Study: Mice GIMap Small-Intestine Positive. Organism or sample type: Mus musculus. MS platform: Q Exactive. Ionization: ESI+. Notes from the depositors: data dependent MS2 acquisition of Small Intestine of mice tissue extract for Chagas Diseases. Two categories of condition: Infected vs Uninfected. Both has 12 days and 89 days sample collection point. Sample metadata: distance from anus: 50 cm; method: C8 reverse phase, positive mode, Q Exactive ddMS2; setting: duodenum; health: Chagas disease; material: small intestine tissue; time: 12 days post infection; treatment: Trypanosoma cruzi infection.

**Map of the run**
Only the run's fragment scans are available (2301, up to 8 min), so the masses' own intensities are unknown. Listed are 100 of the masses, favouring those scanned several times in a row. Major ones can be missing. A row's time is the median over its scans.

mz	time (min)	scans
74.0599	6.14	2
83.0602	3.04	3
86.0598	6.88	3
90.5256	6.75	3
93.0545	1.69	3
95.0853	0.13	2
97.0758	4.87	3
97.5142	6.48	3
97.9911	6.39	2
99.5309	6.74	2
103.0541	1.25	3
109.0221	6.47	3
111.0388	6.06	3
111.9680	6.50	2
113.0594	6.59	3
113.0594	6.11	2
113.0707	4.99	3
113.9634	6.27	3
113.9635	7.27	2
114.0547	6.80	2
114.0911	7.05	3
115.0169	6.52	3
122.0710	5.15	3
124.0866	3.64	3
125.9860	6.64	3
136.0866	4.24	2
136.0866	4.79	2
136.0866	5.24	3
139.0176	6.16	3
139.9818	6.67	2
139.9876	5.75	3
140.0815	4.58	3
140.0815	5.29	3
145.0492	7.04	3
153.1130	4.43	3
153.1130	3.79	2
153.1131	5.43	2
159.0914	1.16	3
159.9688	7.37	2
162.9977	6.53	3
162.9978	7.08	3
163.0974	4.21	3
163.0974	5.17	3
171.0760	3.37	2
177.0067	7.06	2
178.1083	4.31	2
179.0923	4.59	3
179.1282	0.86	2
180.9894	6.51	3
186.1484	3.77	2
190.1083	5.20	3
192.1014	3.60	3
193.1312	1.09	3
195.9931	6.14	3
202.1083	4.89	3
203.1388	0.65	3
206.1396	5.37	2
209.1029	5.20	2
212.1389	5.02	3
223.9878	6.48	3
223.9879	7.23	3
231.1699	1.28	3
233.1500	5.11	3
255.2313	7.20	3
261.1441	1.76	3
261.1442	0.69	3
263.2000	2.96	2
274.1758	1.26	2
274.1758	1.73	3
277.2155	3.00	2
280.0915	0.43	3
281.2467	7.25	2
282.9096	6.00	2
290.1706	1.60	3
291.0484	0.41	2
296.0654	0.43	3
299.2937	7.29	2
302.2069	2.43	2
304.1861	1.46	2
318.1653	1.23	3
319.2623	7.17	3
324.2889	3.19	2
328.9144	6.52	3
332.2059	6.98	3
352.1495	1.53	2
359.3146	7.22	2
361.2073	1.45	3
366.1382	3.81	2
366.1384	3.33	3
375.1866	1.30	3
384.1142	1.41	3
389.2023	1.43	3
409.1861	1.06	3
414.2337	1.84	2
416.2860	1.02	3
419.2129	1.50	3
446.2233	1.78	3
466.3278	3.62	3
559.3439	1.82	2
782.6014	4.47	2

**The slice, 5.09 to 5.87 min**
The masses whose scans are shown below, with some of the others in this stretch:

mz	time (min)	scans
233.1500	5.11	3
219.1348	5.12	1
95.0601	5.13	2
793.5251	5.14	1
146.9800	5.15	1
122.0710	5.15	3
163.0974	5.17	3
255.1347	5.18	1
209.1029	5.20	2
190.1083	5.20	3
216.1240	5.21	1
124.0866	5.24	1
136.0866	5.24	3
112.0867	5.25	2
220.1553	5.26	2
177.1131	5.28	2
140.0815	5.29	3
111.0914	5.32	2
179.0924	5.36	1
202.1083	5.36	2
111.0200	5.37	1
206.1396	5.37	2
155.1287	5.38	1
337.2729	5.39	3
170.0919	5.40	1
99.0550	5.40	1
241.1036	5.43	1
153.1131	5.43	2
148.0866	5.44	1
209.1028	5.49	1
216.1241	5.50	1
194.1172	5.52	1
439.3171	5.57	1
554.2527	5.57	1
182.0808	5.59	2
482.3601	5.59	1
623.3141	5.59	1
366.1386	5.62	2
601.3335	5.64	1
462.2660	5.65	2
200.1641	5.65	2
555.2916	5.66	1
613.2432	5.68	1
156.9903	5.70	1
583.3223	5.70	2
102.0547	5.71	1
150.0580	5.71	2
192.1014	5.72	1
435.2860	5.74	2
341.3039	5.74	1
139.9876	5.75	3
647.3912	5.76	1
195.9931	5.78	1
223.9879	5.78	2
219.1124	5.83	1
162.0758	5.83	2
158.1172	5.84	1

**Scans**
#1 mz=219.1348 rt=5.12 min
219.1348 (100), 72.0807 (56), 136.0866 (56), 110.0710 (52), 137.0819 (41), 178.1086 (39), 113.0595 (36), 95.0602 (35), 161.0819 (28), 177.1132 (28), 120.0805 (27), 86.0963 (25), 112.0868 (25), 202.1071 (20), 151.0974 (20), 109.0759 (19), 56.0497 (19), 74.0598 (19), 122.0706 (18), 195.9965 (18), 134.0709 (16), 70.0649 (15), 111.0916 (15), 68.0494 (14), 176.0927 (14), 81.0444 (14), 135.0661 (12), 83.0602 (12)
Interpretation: Best ion formula, uncertain: C10H15N6+. Estimated probability 0.57.
Peak assignments: 219.1348 precursor; 178.1086 C8H12N5+; 176.0927 C8H10N5+; 161.0819 C8H9N4+; 151.0974 C7H11N4+; 137.0819 C6H9N4+; 136.0866 C7H10N3+; 135.0661 C6H7N4+; 134.0709 C7H8N3+; 122.0706 C6H8N3+; 112.0868 C5H10N3+; 111.0916 C6H11N2+; 110.0710 C5H8N3+; 109.0759 C6H9N2+; 95.0602 C5H7N2+; 86.0963 C5H12N+; 83.0602 C4H7N2+; 81.0444 C4H5N2+; 72.0807 C4H10N+; 70.0649 C4H8N+; 68.0494 C4H6N+; 56.0497 C3H6N+

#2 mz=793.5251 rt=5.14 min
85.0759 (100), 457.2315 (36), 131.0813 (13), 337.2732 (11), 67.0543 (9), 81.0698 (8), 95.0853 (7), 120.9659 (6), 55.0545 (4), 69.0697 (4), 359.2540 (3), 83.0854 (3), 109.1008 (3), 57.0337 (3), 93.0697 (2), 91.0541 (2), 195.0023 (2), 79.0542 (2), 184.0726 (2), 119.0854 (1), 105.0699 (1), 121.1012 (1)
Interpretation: Small ions: 131.0813 C5H11N2O2+, 95.0853 C7H11+, 85.0759 C4H9N2+, 81.0698 C6H9+, 67.0543 C5H7+.

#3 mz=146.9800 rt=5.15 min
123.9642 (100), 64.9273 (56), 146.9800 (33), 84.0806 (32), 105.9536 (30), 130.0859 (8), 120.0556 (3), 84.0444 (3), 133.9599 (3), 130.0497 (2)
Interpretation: Likely inorganic or metal-containing ion. Estimated probability 0.80.

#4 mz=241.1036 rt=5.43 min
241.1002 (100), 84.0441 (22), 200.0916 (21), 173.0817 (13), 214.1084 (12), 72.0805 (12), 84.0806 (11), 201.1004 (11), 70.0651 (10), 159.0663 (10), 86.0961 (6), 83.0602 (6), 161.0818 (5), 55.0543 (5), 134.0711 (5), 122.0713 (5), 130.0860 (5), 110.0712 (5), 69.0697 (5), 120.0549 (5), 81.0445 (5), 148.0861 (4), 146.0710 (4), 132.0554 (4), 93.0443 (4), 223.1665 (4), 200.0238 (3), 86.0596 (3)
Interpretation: Small ions: 173.0817 C9H9N4+, 148.0861 C8H10N3+, 120.0549 C6H6N3+, 110.0712 C5H8N3+, 93.0443 C5H5N2+, 86.0596 C4H8NO+, 69.0697 C5H9+, 55.0543 C4H7+. Often a marker: 110.0712 (histidine immonium); isomers are possible.

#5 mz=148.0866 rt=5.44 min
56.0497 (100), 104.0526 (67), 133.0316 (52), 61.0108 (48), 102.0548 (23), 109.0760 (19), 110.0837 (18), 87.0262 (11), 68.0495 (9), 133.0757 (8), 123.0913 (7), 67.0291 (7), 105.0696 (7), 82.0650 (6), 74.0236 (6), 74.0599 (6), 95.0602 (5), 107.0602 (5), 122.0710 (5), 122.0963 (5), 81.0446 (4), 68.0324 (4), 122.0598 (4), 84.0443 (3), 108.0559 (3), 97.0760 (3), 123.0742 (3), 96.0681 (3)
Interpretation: Best ion formula, uncertain: C8H10N3+. This ion alone may not settle the call. Some main peaks are unassigned, so the spectrum may be mixed.

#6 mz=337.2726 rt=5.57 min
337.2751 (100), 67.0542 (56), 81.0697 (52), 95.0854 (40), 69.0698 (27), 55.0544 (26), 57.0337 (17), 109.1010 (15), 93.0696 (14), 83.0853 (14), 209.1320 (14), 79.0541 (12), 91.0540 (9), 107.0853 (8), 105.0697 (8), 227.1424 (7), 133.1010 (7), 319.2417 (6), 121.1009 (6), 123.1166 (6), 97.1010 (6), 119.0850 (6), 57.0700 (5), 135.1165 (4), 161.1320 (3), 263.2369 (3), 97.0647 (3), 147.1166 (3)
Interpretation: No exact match. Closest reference: MG 18:1 ([M+H-H2O]+ 339.2894), shifted by -2.0157 (-H2). (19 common, 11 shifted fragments) That gives C21H37O3+. Treat the relationship as a lead only.
Peak assignments: 337.2751 precursor; 263.2369 C18H31O+; 161.1320 C12H17+; 147.1166 C11H15+; 135.1165 C10H15+; 133.1010 C10H13+; 123.1166 C9H15+; 121.1009 C9H13+; 119.0850 C9H11+; 109.1010 C8H13+; 107.0853 C8H11+; 105.0697 C8H9+; 97.1010 C7H13+; 97.0647 C6H9O+; 95.0854 C7H11+; 93.0696 C7H9+; 91.0540 C7H7+; 83.0853 C6H11+; 81.0697 C6H9+; 79.0541 C6H7+; 69.0698 C5H9+; 67.0542 C5H7+; 57.0700 C4H9+; 57.0337 C3H5O+; 55.0544 C4H7+

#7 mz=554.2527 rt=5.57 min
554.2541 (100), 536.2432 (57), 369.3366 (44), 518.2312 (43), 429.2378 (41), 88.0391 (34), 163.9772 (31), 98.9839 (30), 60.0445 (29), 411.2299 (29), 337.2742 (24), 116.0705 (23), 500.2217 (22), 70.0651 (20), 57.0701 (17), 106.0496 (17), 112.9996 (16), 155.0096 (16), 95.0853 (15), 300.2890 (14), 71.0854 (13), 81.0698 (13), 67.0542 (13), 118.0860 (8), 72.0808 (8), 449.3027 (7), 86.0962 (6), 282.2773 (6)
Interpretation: Neutral losses: H2O to 536.2432, 2 H2O to 518.2312, 3 H2O to 500.2217. Small ions: 118.0860 C5H12NO2+, 116.0705 C5H10NO2+, 106.0496 C3H8NO3+, 95.0853 C7H11+, 88.0391 C3H6NO2+, 86.0962 C5H12N+, 81.0698 C6H9+, 72.0808 C4H10N+, 71.0854 C5H11+, 70.0651 C4H8N+, 67.0542 C5H7+, 60.0445 C2H6NO+, 57.0701 C4H9+. Often a marker: 70.0651 (proline immonium); isomers are possible. Formula candidates: C26H45KNO7S+ 0.14.

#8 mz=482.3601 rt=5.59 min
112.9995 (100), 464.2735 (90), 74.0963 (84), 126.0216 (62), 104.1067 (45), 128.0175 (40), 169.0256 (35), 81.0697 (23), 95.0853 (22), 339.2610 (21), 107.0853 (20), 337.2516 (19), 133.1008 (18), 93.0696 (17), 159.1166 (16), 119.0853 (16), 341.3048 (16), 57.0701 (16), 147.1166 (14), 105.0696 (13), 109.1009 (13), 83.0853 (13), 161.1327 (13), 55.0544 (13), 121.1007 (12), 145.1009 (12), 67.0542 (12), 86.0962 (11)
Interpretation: Small ions: 161.1327 C12H17+, 159.1166 C12H15+, 147.1166 C11H15+, 145.1009 C11H13+, 133.1008 C10H13+, 121.1007 C9H13+, 119.0853 C9H11+, 109.1009 C8H13+, 107.0853 C8H11+, 105.0696 C8H9+, 104.1067 C5H14NO+, 95.0853 C7H11+, 93.0696 C7H9+, 86.0962 C5H12N+, 83.0853 C6H11+, 81.0697 C6H9+, 74.0963 C4H12N+, 67.0542 C5H7+, 57.0701 C4H9+, 55.0544 C4H7+. Often a marker: 104.1067 (choline); isomers are possible.

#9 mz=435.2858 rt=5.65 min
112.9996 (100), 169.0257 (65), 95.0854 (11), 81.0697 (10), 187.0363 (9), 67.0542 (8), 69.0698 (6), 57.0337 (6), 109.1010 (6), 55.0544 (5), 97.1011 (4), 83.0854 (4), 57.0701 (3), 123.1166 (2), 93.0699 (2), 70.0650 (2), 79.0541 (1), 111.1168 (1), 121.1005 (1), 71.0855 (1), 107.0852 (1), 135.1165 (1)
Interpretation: Likely formula C22H43O6P ([M+H]+, ion C22H44O6P+). Estimated probability 0.98.
Peak assignments: 187.0363 C4H12O6P+; 169.0257 C4H10O5P+; 112.9996 CH6O4P+; 109.1010 C8H13+; 97.1011 C7H13+; 95.0854 C7H11+; 81.0697 C6H9+; 69.0698 C5H9+; 67.0542 C5H7+; 57.0337 C3H5O+; 55.0544 C4H7+
Candidates for C22H43O6P [M+H]+, with the chance of each: 0.15 CCCCCCCCC=CCCCCCCC=COCC(O)COP(=O)(O)OC (in silico); 0.85 something else

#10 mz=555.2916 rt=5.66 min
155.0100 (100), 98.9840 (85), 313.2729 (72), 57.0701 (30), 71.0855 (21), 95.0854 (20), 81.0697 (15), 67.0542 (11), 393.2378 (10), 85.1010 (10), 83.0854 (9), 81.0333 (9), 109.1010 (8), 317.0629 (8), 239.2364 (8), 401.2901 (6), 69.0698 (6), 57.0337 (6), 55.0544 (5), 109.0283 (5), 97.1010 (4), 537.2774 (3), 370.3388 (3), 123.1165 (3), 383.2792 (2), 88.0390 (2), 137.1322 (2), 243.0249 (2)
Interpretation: Lipid LPI 16:0 (C25H49O12P, [M+H-H2O]+); chains and positions are not fixed. Estimated probability 0.90.
Peak assignments: 401.2901 C22H41O6+; 317.0629 C9H18O10P+; 313.2729 C19H37O3+; 239.2364 C16H31O+; 155.0100 C3H8O5P+; 109.1010 C8H13+; 109.0283 C6H5O2+; 98.9840 H4O4P+; 95.0854 C7H11+; 85.1010 C6H13+; 83.0854 C6H11+; 81.0697 C6H9+; 81.0333 C5H5O+; 71.0855 C5H11+; 69.0698 C5H9+; 67.0542 C5H7+; 57.0701 C4H9+; 57.0337 C3H5O+; 55.0544 C4H7+

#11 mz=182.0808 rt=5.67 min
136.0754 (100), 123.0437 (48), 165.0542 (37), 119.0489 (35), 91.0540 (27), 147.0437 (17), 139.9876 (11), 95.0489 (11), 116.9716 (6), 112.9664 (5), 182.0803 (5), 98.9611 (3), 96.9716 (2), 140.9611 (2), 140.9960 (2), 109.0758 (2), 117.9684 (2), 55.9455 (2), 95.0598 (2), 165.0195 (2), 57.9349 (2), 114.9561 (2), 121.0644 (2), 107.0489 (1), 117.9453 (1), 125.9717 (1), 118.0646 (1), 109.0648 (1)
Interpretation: Neutral formula C9H11NO3 ([M+H]+); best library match Tyrosine, SMILES NC(Cc1ccc(O)cc1)C(=O)O.
Peak assignments: 182.0803 precursor; 165.0542 C9H9O3+; 147.0437 C9H7O2+; 136.0754 C8H10NO+; 123.0437 C7H7O2+; 121.0644 C8H9O+; 119.0489 C8H7O+; 118.0646 C8H8N+; 109.0648 C7H9O+; 107.0489 C7H7O+; 95.0489 C6H7O+; 91.0540 C7H7+

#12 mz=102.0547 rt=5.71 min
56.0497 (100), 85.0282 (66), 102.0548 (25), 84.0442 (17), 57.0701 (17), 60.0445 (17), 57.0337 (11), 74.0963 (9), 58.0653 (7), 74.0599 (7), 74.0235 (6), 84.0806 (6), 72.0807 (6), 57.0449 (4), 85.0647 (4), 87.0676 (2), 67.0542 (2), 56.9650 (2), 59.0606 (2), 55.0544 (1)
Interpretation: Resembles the [M+H-H2O]+ spectrum of 5-aminopentanoate (NCCCCC(=O)O, m/z 100.0757); the precursor differs by +O -CH2. (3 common, 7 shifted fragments) Ion formula C4H8NO2+. The scaffold is a hypothesis.
Peak assignments: 102.0548 precursor; 85.0282 C4H5O2+; 84.0442 C4H6NO+; 74.0599 C3H8NO+; 74.0235 C2H4NO2+; 60.0445 C2H6NO+; 58.0653 C3H8N+; 57.0337 C3H5O+; 56.0497 C3H6N+

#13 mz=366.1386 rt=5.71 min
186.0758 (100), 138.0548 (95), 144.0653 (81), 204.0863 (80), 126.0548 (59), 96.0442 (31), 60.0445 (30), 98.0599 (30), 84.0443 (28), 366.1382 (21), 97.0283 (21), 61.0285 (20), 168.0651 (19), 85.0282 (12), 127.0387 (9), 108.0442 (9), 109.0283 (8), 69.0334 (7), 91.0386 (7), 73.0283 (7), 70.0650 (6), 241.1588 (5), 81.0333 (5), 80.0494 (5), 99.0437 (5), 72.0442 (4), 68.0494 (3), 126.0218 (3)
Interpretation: The ion is C14H24NO10+. Estimated probability 1.00. Likely class: Organooxygen compounds.
Peak assignments: 366.1382 precursor; 204.0863 C8H14NO5+; 186.0758 C8H12NO4+; 168.0651 C8H10NO3+; 144.0653 C6H10NO3+; 138.0548 C7H8NO2+; 127.0387 C6H7O3+; 126.0548 C6H8NO2+; 109.0283 C6H5O2+; 108.0442 C6H6NO+; 99.0437 C5H7O2+; 98.0599 C5H8NO+; 97.0283 C5H5O2+; 96.0442 C5H6NO+; 91.0386 C3H7O3+; 85.0282 C4H5O2+; 84.0443 C4H6NO+; 81.0333 C5H5O+; 80.0494 C5H6N+; 73.0283 C3H5O2+; 72.0442 C3H6NO+; 70.0650 C4H8N+; 69.0334 C4H5O+; 61.0285 C2H5O2+; 60.0445 C2H6NO+

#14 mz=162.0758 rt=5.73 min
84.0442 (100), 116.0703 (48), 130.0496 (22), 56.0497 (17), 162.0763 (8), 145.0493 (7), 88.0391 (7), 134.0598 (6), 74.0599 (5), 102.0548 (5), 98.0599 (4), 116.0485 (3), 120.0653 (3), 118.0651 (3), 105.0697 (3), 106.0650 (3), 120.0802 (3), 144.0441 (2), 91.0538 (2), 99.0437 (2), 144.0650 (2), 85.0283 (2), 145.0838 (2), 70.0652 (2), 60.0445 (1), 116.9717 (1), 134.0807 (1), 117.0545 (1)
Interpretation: [M+H]+, C6H11NO4, COC(=O)CCC(N)C(=O)O, Glutamic acid gamma methyl ester [level 2].
Peak assignments: 162.0763 precursor; 145.0493 C6H9O4+; 144.0650 C6H10NO3+; 130.0496 C5H8NO3+; 116.0703 C5H10NO2+; 102.0548 C4H8NO2+; 99.0437 C5H7O2+; 98.0599 C5H8NO+; 85.0283 C4H5O2+; 84.0442 C4H6NO+; 56.0497 C3H6N+

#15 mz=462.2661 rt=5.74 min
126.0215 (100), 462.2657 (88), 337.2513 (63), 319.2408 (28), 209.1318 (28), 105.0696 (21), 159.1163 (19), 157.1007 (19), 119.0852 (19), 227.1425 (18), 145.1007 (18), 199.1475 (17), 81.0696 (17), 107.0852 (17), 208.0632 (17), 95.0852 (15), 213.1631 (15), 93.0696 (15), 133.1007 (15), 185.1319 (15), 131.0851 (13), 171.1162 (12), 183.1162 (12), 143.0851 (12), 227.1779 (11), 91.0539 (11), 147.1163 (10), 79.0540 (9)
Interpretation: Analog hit: Taurocholic acid | CC(CCC(=O)NCCS(=O)(=O)O)C1CCC2C3C(O)CC4CC(O)CCC4(C)C3CC(O)C12C | [M+H-2H2O]+ | delta -18.0106 | -H2O. 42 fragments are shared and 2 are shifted. That gives C26H40NO4S+.
Peak assignments: 462.2657 precursor; 337.2513 C24H33O+; 319.2408 C24H31+; 213.1631 C16H21+; 209.1318 C16H17+; 208.0632 C7H14NO4S+; 199.1475 C15H19+; 185.1319 C14H17+; 183.1162 C14H15+; 171.1162 C13H15+; 159.1163 C12H15+; 157.1007 C12H13+; 147.1163 C11H15+; 145.1007 C11H13+; 143.0851 C11H11+; 133.1007 C10H13+; 131.0851 C10H11+; 126.0215 C2H8NO3S+; 119.0852 C9H11+; 107.0852 C8H11+; 105.0696 C8H9+; 95.0852 C7H11+; 93.0696 C7H9+; 91.0539 C7H7+; 81.0696 C6H9+; 79.0540 C6H7+

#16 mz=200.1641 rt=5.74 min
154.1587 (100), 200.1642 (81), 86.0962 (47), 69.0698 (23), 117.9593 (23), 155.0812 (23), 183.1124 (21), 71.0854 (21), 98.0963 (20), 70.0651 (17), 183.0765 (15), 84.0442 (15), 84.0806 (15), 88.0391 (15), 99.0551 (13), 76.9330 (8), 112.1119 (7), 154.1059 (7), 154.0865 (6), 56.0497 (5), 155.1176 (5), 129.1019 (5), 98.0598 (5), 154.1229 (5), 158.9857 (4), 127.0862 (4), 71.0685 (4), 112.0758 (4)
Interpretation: The ion is C11H22NO2+. Estimated probability 0.99.
Peak assignments: 200.1642 precursor; 154.1587 C10H20N+; 154.1229 C9H16NO+; 112.1119 C7H14N+; 112.0758 C6H10NO+; 98.0963 C6H12N+; 98.0598 C5H8NO+; 88.0391 C3H6NO2+; 86.0962 C5H12N+; 84.0806 C5H10N+; 84.0442 C4H6NO+; 71.0854 C5H11+; 70.0651 C4H8N+; 69.0698 C5H9+; 56.0497 C3H6N+

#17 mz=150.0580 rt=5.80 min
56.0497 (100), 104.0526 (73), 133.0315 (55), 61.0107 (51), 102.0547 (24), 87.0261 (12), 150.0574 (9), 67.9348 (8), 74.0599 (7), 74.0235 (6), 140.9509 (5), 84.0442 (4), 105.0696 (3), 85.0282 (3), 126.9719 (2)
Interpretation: [M+H]+, C5H11NO2S, CSCCC(N)C(=O)O, Methionine [level 2].
Peak assignments: 150.0574 precursor; 133.0315 C5H9O2S+; 104.0526 C4H10NS+; 102.0547 C4H8NO2+; 87.0261 C4H7S+; 85.0282 C4H5O2+; 84.0442 C4H6NO+; 74.0599 C3H8NO+; 74.0235 C2H4NO2+; 61.0107 C2H5S+; 56.0497 C3H6N+

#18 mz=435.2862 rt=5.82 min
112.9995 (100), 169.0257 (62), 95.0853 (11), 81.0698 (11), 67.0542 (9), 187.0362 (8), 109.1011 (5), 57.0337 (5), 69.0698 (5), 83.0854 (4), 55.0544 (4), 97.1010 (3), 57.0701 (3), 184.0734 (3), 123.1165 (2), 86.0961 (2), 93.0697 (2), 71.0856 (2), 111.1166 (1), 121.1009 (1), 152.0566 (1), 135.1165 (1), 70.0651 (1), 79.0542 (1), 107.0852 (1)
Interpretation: Likely formula C22H43O6P ([M+H]+, ion C22H44O6P+). Estimated probability 0.98.
Peak assignments: 187.0362 C4H12O6P+; 169.0257 C4H10O5P+; 112.9995 CH6O4P+; 109.1011 C8H13+; 95.0853 C7H11+; 83.0854 C6H11+; 81.0698 C6H9+; 69.0698 C5H9+; 67.0542 C5H7+; 57.0337 C3H5O+; 55.0544 C4H7+
Candidates for C22H43O6P [M+H]+, with the chance of each: 0.15 CCCCCCCCC=CCCCCCCC=COCC(O)COP(=O)(O)OC (in silico); 0.85 something else

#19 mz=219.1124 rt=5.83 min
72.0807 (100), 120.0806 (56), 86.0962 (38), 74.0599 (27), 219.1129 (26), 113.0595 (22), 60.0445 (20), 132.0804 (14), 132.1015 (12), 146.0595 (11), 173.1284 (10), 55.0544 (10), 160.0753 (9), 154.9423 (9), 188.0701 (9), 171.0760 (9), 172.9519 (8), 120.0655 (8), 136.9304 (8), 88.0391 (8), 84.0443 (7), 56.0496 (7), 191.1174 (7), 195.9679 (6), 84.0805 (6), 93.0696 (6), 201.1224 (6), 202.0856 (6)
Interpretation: The ion is C12H15N2O2+. Estimated probability 0.98.
Peak assignments: 219.1129 precursor; 202.0856 C12H12NO2+; 191.1174 C11H15N2O+; 188.0701 C11H10NO2+; 160.0753 C10H10NO+; 146.0595 C9H8NO+; 132.0804 C9H10N+; 120.0806 C8H10N+; 113.0595 C6H9O2+; 93.0696 C7H9+; 88.0391 C3H6NO2+; 84.0805 C5H10N+; 84.0443 C4H6NO+; 74.0599 C3H8NO+; 72.0807 C4H10N+; 60.0445 C2H6NO+; 56.0496 C3H6N+; 55.0544 C4H7+

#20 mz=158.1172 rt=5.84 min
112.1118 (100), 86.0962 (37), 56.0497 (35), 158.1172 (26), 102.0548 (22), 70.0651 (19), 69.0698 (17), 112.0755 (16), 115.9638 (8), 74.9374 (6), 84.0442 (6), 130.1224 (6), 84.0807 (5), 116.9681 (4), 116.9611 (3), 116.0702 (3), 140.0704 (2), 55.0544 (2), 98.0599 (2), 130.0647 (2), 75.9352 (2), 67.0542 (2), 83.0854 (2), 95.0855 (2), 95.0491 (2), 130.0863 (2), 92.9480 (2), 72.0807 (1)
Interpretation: Likely formula C8H15NO2 ([M+H]+, ion C8H16NO2+). Estimated probability 0.86.
Peak assignments: 158.1172 precursor; 130.1224 C7H16NO+; 112.1118 C7H14N+; 112.0755 C6H10NO+; 102.0548 C4H8NO2+; 86.0962 C5H12N+; 84.0807 C5H10N+; 84.0442 C4H6NO+; 70.0651 C4H8N+; 69.0698 C5H9+; 56.0497 C3H6N+
Candidates for C8H15NO2 [M+H]+, with the chance of each: 0.13 2-(ethenylamino)-4-methylpentanoic acid, C=CNC(CC(C)C)C(=O)O; 0.04 2-methyl-4-(2-methylpropyl)-1,3-oxazolidin-5-one, CC(C)CC1NC(C)OC1=O; 0.83 something else

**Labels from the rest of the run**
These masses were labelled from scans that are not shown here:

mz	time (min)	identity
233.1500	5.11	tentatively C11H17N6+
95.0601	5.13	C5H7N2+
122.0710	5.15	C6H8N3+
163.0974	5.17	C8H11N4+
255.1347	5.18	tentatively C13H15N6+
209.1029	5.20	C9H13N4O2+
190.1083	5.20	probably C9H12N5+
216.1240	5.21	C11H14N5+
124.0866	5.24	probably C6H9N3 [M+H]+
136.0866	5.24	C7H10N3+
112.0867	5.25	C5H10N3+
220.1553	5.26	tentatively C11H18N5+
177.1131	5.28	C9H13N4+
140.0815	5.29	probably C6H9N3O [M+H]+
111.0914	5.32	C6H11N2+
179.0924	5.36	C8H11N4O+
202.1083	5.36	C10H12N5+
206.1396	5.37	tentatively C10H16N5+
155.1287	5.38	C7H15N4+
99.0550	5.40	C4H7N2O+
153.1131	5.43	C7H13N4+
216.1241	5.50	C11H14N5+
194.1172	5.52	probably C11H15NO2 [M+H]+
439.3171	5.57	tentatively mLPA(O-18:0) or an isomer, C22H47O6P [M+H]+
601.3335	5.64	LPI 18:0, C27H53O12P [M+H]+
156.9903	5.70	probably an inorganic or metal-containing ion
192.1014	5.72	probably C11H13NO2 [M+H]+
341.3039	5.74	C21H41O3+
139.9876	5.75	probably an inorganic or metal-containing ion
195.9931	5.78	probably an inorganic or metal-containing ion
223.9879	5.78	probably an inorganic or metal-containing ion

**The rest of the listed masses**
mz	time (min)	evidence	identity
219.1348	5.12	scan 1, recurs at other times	tentatively C10H15N6+ (perhaps background, or a peak's tail)
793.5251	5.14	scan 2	not assigned
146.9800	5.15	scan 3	probably an inorganic or metal-containing ion
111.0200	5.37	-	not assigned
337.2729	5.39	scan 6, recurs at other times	C21H37O3+ (perhaps background, or a peak's tail)
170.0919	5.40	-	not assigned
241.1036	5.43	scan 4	not assigned
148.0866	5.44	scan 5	tentatively C8H10N3+ (the spectrum may be mixed)
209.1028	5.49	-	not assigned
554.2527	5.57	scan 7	not assigned
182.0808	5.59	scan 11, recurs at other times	putatively Tyrosine, C9H11NO3 [M+H]+ (perhaps background, or a peak's tail)
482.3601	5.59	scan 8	not assigned
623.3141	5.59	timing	probably [M+Na]+ of the molecule that gives 601.3335 (LPI 18:0)
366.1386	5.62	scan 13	C14H24NO10+
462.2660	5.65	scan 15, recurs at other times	C26H40NO4S+ (perhaps background, or a peak's tail)
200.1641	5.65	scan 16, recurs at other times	C11H22NO2+ (perhaps background, or a peak's tail)
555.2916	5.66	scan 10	LPI 16:0, C25H49O12P [M+H-H2O]+
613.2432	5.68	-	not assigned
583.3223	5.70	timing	probably [M+H-H2O]+ of the molecule that gives 601.3335 (LPI 18:0)
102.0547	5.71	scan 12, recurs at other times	C4H8NO2+ (perhaps background, or a peak's tail)
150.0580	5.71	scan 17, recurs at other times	putatively Methionine, C5H11NO2S [M+H]+ (perhaps background, or a peak's tail)
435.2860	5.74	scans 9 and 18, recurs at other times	probably C22H43O6P [M+H]+ (perhaps background, or a peak's tail)
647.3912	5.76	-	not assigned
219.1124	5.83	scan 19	C12H15N2O2+
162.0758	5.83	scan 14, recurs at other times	putatively Glutamic acid gamma methyl ester, C6H11NO4 [M+H]+ (perhaps background, or a peak's tail)
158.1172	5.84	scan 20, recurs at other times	probably C8H15NO2 [M+H]+ (perhaps background, or a peak's tail)

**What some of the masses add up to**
- At 5.64 min, 3 masses probably come from one molecule, LPI 18:0 (C27H53O12P): 601.3335 [M+H]+, 623.3141 [M+Na]+ and 583.3223 [M+H-H2O]+.